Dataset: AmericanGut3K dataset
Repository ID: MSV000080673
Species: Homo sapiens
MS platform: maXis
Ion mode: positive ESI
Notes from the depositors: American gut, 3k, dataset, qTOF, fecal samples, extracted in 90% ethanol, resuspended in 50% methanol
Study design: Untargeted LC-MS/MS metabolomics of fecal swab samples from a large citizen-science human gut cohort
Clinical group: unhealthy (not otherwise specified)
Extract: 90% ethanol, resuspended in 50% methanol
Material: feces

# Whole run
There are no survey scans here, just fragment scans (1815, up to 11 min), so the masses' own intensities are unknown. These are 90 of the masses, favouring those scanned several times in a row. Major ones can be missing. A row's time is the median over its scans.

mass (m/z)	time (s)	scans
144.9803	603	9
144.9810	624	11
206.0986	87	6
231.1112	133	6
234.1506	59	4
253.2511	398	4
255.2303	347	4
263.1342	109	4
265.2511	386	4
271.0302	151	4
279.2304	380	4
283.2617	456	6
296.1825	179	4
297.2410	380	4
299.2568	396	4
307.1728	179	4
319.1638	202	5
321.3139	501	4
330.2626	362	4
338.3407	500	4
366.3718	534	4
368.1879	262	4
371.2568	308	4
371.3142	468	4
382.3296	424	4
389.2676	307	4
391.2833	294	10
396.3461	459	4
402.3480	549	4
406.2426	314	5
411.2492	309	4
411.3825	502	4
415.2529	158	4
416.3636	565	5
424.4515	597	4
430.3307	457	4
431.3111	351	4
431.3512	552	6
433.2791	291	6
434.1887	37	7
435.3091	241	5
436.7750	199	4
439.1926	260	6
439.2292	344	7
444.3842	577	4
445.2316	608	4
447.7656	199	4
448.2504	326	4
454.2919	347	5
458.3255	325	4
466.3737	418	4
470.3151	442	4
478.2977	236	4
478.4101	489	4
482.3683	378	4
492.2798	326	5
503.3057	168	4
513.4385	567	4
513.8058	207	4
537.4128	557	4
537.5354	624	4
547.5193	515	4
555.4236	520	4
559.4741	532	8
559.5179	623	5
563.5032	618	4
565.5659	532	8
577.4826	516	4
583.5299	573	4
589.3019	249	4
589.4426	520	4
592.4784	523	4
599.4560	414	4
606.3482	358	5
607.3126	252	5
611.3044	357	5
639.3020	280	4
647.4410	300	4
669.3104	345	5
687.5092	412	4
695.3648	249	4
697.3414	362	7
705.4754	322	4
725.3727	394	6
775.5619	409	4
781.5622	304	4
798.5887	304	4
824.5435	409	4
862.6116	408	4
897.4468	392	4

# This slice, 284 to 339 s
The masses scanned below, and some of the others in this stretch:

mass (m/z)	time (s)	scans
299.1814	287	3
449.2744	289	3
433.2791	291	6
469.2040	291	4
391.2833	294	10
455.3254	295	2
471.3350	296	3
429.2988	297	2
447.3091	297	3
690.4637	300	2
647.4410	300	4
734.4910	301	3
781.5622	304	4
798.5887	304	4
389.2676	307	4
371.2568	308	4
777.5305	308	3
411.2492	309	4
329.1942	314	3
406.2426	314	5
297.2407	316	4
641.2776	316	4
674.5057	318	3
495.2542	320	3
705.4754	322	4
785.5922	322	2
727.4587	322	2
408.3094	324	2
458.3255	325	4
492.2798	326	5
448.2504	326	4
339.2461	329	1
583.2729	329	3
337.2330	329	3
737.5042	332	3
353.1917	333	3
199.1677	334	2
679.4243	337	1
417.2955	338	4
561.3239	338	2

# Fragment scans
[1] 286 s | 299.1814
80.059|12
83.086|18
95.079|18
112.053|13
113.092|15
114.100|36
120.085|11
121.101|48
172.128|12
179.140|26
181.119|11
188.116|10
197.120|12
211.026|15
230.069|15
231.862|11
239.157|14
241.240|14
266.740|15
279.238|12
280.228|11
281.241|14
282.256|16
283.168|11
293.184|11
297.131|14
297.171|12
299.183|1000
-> Tentative composition C16H27O5+. A better scan would help confirm this.

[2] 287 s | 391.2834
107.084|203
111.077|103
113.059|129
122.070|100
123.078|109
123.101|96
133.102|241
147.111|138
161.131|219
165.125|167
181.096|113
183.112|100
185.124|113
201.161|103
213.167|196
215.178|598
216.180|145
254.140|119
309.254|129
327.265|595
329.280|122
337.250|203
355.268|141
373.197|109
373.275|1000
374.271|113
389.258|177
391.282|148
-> Tentative composition C24H39O4+.

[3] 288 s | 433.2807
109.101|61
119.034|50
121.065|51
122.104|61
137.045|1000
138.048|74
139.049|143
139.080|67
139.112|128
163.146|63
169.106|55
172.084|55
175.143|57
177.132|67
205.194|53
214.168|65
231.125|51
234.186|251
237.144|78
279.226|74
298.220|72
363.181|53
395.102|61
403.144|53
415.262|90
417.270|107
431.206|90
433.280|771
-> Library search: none. Formula: undetermined. By mass alone: 139.112 C9H15O+, 109.101 C8H13+.

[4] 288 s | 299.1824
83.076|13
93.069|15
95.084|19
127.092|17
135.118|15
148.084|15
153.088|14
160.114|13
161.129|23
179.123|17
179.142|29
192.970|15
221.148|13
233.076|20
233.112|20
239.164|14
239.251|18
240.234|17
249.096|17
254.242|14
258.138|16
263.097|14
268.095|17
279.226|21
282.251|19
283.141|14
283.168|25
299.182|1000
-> The ion is C16H27O5+. A better scan would help confirm this.

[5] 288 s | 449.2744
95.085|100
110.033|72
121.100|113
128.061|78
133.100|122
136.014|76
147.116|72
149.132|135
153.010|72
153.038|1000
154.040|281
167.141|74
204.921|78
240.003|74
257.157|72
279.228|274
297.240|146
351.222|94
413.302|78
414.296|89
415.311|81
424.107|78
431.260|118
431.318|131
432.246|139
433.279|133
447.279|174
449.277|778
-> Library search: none. Tentative formulas, best first: C23H37N4O5+ 0.56. The first would be C23H36N4O5 as [M+H]+. Assuming C23H37N4O5+: fragments: 432.246 C23H34N3O5+, 431.260 C23H35N4O4+, 351.222 C19H31N2O4+, 297.240 C18H33O3+, 279.228 C18H31O2+, 257.157 C11H21N4O3+, 167.141 C11H19O+, 153.038 C5H5N4O2+, 149.132 C11H17+, 147.116 C11H15+, 133.100 C10H13+, 121.100 C9H13+, 110.033 C4H4N3O+, 95.085 C7H11+. Mass differences fit NH3 to 432.246, H2O to 431.260.

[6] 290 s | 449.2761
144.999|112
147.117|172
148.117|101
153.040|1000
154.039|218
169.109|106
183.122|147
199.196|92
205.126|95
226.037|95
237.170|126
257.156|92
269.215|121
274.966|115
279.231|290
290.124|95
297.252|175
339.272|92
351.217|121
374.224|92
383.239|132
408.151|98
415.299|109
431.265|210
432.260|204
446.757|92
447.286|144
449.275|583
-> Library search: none. Formula: undetermined. Mass differences fit H2O to 431.265, C6H12O6 to 269.215.

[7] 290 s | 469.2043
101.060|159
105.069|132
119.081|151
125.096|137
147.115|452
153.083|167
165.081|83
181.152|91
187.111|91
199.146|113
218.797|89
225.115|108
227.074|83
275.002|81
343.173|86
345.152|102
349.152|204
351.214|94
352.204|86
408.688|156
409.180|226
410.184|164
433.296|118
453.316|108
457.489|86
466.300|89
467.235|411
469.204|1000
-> Tentative composition C21H34NaO10+. A better scan would help confirm this.

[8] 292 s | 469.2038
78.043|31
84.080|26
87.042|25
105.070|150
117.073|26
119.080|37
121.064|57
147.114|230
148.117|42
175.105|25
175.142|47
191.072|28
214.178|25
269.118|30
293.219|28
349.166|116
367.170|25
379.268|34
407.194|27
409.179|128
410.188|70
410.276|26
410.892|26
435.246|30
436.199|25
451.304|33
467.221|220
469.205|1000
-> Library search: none. Formula: undetermined. Mass differences fit C2H4O2 to 409.179. By mass alone: 87.042 C4H7O2+, 84.080 C5H10N+.

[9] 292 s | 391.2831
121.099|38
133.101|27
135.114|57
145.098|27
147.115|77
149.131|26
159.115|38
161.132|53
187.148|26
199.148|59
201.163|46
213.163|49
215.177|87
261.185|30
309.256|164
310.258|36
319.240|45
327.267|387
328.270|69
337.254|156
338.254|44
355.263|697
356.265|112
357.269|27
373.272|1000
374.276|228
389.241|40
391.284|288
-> [M+H]+ of C24H38O4; best candidate, uncertain: 12-Ketolithocholic acid, CC(CCC(=O)O)C1CCC2C3CCC4CC(O)CCC4(C)C3CC(=O)C12C. Class: Steroids and steroid derivatives.
Candidates for C24H38O4 [M+H]+, with the chance of each:
- 0.59 12-Ketolithocholic acid, CC(CCC(=O)O)C1CCC2C3CCC4CC(O)CCC4(C)C3CC(=O)C12C
- 0.07 CC(CCC(=O)O)C1CCC2C3CCC4CCCCC4(C)C3C(=O)C(O)C12C
- 0.04 3beta-Hydroxy-11-oxo-5beta-cholan-24-oic Acid, CC(CCC(=O)O)C1CCC2C3CCC4CC(O)CCC4(C)C3C(=O)CC12C
- 0.04 3a,7k-chenodeoxy-cholic-acid, CC(CCC(=O)O)C1CCC2C3C(=O)CC4CC(O)CCC4(C)C3CCC12C
- 0.04 7beta-Hydroxy-12-oxo-5beta-cholan-24-oic Acid, CC(CCC(=O)O)C1CCC2C3C(O)CC4CCCCC4(C)C3CC(=O)C12C
- 0.22 something else
Assigned peaks:
- 135.114 C10H15+
- 147.115 C11H15+
- 161.132 C12H17+
- 199.148 C15H19+
- 201.163 C15H21+
- 213.163 C16H21+
- 215.177 C16H23+
- 309.256 C23H33+
- 319.240 C24H31+
- 327.267 C23H35O+
- 355.263 C24H35O2+
- 373.272 C24H37O3+
- 391.284 precursor

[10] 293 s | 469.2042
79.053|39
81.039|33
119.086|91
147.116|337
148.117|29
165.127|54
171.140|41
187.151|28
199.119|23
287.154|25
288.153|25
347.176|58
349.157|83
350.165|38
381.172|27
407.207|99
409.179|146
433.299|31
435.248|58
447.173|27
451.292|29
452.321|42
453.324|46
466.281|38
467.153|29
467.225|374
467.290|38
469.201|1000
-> Tentative composition C21H34NaO10+. A better scan would help confirm this.

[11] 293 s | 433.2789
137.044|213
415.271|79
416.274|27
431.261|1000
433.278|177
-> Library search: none. Tentative formulas, best first: C28H37N2O2+ 0.11.

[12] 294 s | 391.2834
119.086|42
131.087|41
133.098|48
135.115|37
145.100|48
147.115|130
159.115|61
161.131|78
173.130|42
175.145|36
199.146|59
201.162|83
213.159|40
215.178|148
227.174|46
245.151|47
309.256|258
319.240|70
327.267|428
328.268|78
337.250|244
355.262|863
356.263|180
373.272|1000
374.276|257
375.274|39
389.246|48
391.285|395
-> [M+H]+ of C24H38O4; best candidate, uncertain: 12-Ketolithocholic acid, CC(CCC(=O)O)C1CCC2C3CCC4CC(O)CCC4(C)C3CC(=O)C12C. Class: Steroids and steroid derivatives.
Candidates for C24H38O4 [M+H]+, with the chance of each:
- 0.59 12-Ketolithocholic acid, CC(CCC(=O)O)C1CCC2C3CCC4CC(O)CCC4(C)C3CC(=O)C12C
- 0.07 CC(CCC(=O)O)C1CCC2C3CCC4CCCCC4(C)C3C(=O)C(O)C12C
- 0.04 3beta-Hydroxy-11-oxo-5beta-cholan-24-oic Acid, CC(CCC(=O)O)C1CCC2C3CCC4CC(O)CCC4(C)C3C(=O)CC12C
- 0.04 3a,7k-chenodeoxy-cholic-acid, CC(CCC(=O)O)C1CCC2C3C(=O)CC4CC(O)CCC4(C)C3CCC12C
- 0.04 7beta-Hydroxy-12-oxo-5beta-cholan-24-oic Acid, CC(CCC(=O)O)C1CCC2C3C(O)CC4CCCCC4(C)C3CC(=O)C12C
- 0.22 something else
Assigned peaks:
- 145.100 C11H13+
- 147.115 C11H15+
- 159.115 C12H15+
- 161.131 C12H17+
- 173.130 C13H17+
- 199.146 C15H19+
- 201.162 C15H21+
- 215.178 C16H23+
- 227.174 C17H23+
- 245.151 C16H21O2+
- 309.256 C23H33+
- 319.240 C24H31+
- 327.267 C23H35O+
- 337.250 C24H33O+
- 355.262 C24H35O2+
- 373.272 C24H37O3+

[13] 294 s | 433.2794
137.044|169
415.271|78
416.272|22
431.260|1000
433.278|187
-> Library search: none. Tentative formulas, best first: C23H37N4O4+ 0.42.

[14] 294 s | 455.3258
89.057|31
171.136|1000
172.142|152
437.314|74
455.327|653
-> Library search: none. Tentative formulas, best first: C28H43N2O3+ 0.90. The first would be C28H42N2O3 as [M+H]+. Assuming C28H43N2O3+: assigned ions: 437.314 C28H41N2O2+, 171.136 C10H19O2+.

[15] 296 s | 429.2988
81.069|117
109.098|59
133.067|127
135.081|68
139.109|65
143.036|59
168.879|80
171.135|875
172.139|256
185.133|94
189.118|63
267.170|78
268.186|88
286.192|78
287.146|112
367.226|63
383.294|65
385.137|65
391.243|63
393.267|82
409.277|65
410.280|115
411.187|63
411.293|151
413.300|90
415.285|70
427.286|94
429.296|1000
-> The ion is C27H41O4+. A better scan would help confirm this.
Assigned peaks:
- 81.069 C6H9+
- 135.081 C9H11O+
- 139.109 C9H15O+
- 171.135 C10H19O2+
- 185.133 C14H17+
- 267.170 C19H23O+
- 367.226 C24H31O3+
- 383.294 C26H39O2+
- 429.296 precursor

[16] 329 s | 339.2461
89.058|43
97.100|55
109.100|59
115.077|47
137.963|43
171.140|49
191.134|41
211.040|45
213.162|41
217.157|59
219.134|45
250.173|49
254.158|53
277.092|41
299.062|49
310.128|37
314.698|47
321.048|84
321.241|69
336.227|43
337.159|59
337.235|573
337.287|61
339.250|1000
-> Tentative composition C18H36NaO4+. A better scan would help confirm this.

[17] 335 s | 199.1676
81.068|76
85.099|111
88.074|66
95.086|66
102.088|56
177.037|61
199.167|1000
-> Ion C12H23O2+, likely [M+H]+ of C12H22O2; structure open. A better scan would help confirm this.
Candidates for C12H22O2 [M+H]+, with the chance of each:
- 0.24 3-Oxododecanal, CCCCCCCCCC(=O)CC=O
- 0.03 2,6,8-trimethylnon-2-enoic acid, CC(=CCCC(C)CC(C)C)C(=O)O
- 0.73 something else
Assigned peaks:
- 81.068 C6H9+
- 85.099 C6H13+
- 95.086 C7H11+
- 199.167 precursor

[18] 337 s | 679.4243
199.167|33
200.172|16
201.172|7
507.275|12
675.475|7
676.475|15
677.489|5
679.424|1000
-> The ion is C32H64NaO13+. This ion alone may not settle the call.

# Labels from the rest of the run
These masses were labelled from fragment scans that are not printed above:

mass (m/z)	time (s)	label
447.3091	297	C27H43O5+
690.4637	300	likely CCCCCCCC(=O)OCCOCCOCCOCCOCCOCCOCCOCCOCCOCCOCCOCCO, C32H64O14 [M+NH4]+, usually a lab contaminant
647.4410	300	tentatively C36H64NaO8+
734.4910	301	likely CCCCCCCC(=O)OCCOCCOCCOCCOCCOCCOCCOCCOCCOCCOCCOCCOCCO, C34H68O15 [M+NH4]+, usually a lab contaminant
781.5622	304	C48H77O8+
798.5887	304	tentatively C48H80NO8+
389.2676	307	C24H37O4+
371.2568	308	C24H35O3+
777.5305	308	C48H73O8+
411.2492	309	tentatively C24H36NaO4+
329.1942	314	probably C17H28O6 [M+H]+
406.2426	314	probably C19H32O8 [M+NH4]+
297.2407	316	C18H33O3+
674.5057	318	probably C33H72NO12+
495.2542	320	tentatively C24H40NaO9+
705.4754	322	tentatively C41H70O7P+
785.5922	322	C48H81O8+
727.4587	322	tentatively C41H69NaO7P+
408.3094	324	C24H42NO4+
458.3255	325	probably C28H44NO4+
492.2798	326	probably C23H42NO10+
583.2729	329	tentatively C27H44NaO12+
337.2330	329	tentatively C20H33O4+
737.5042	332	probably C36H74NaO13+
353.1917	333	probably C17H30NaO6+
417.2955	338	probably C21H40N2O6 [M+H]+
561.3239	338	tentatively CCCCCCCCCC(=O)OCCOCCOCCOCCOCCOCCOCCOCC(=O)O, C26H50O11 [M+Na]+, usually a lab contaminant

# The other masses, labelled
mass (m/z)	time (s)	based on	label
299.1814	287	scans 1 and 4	tentatively C16H27O5+
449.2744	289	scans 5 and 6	unassigned
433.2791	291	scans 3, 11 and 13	unassigned
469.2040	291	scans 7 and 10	tentatively C21H34NaO10+
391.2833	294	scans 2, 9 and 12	tentatively 12-Ketolithocholic acid, C24H38O4 [M+H]+
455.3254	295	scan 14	unassigned
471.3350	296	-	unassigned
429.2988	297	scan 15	probably C27H41O4+
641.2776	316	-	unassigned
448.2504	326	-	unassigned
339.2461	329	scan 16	tentatively C18H36NaO4+
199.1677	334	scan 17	probably C12H22O2 [M+H]+
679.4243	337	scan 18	probably C32H64NaO13+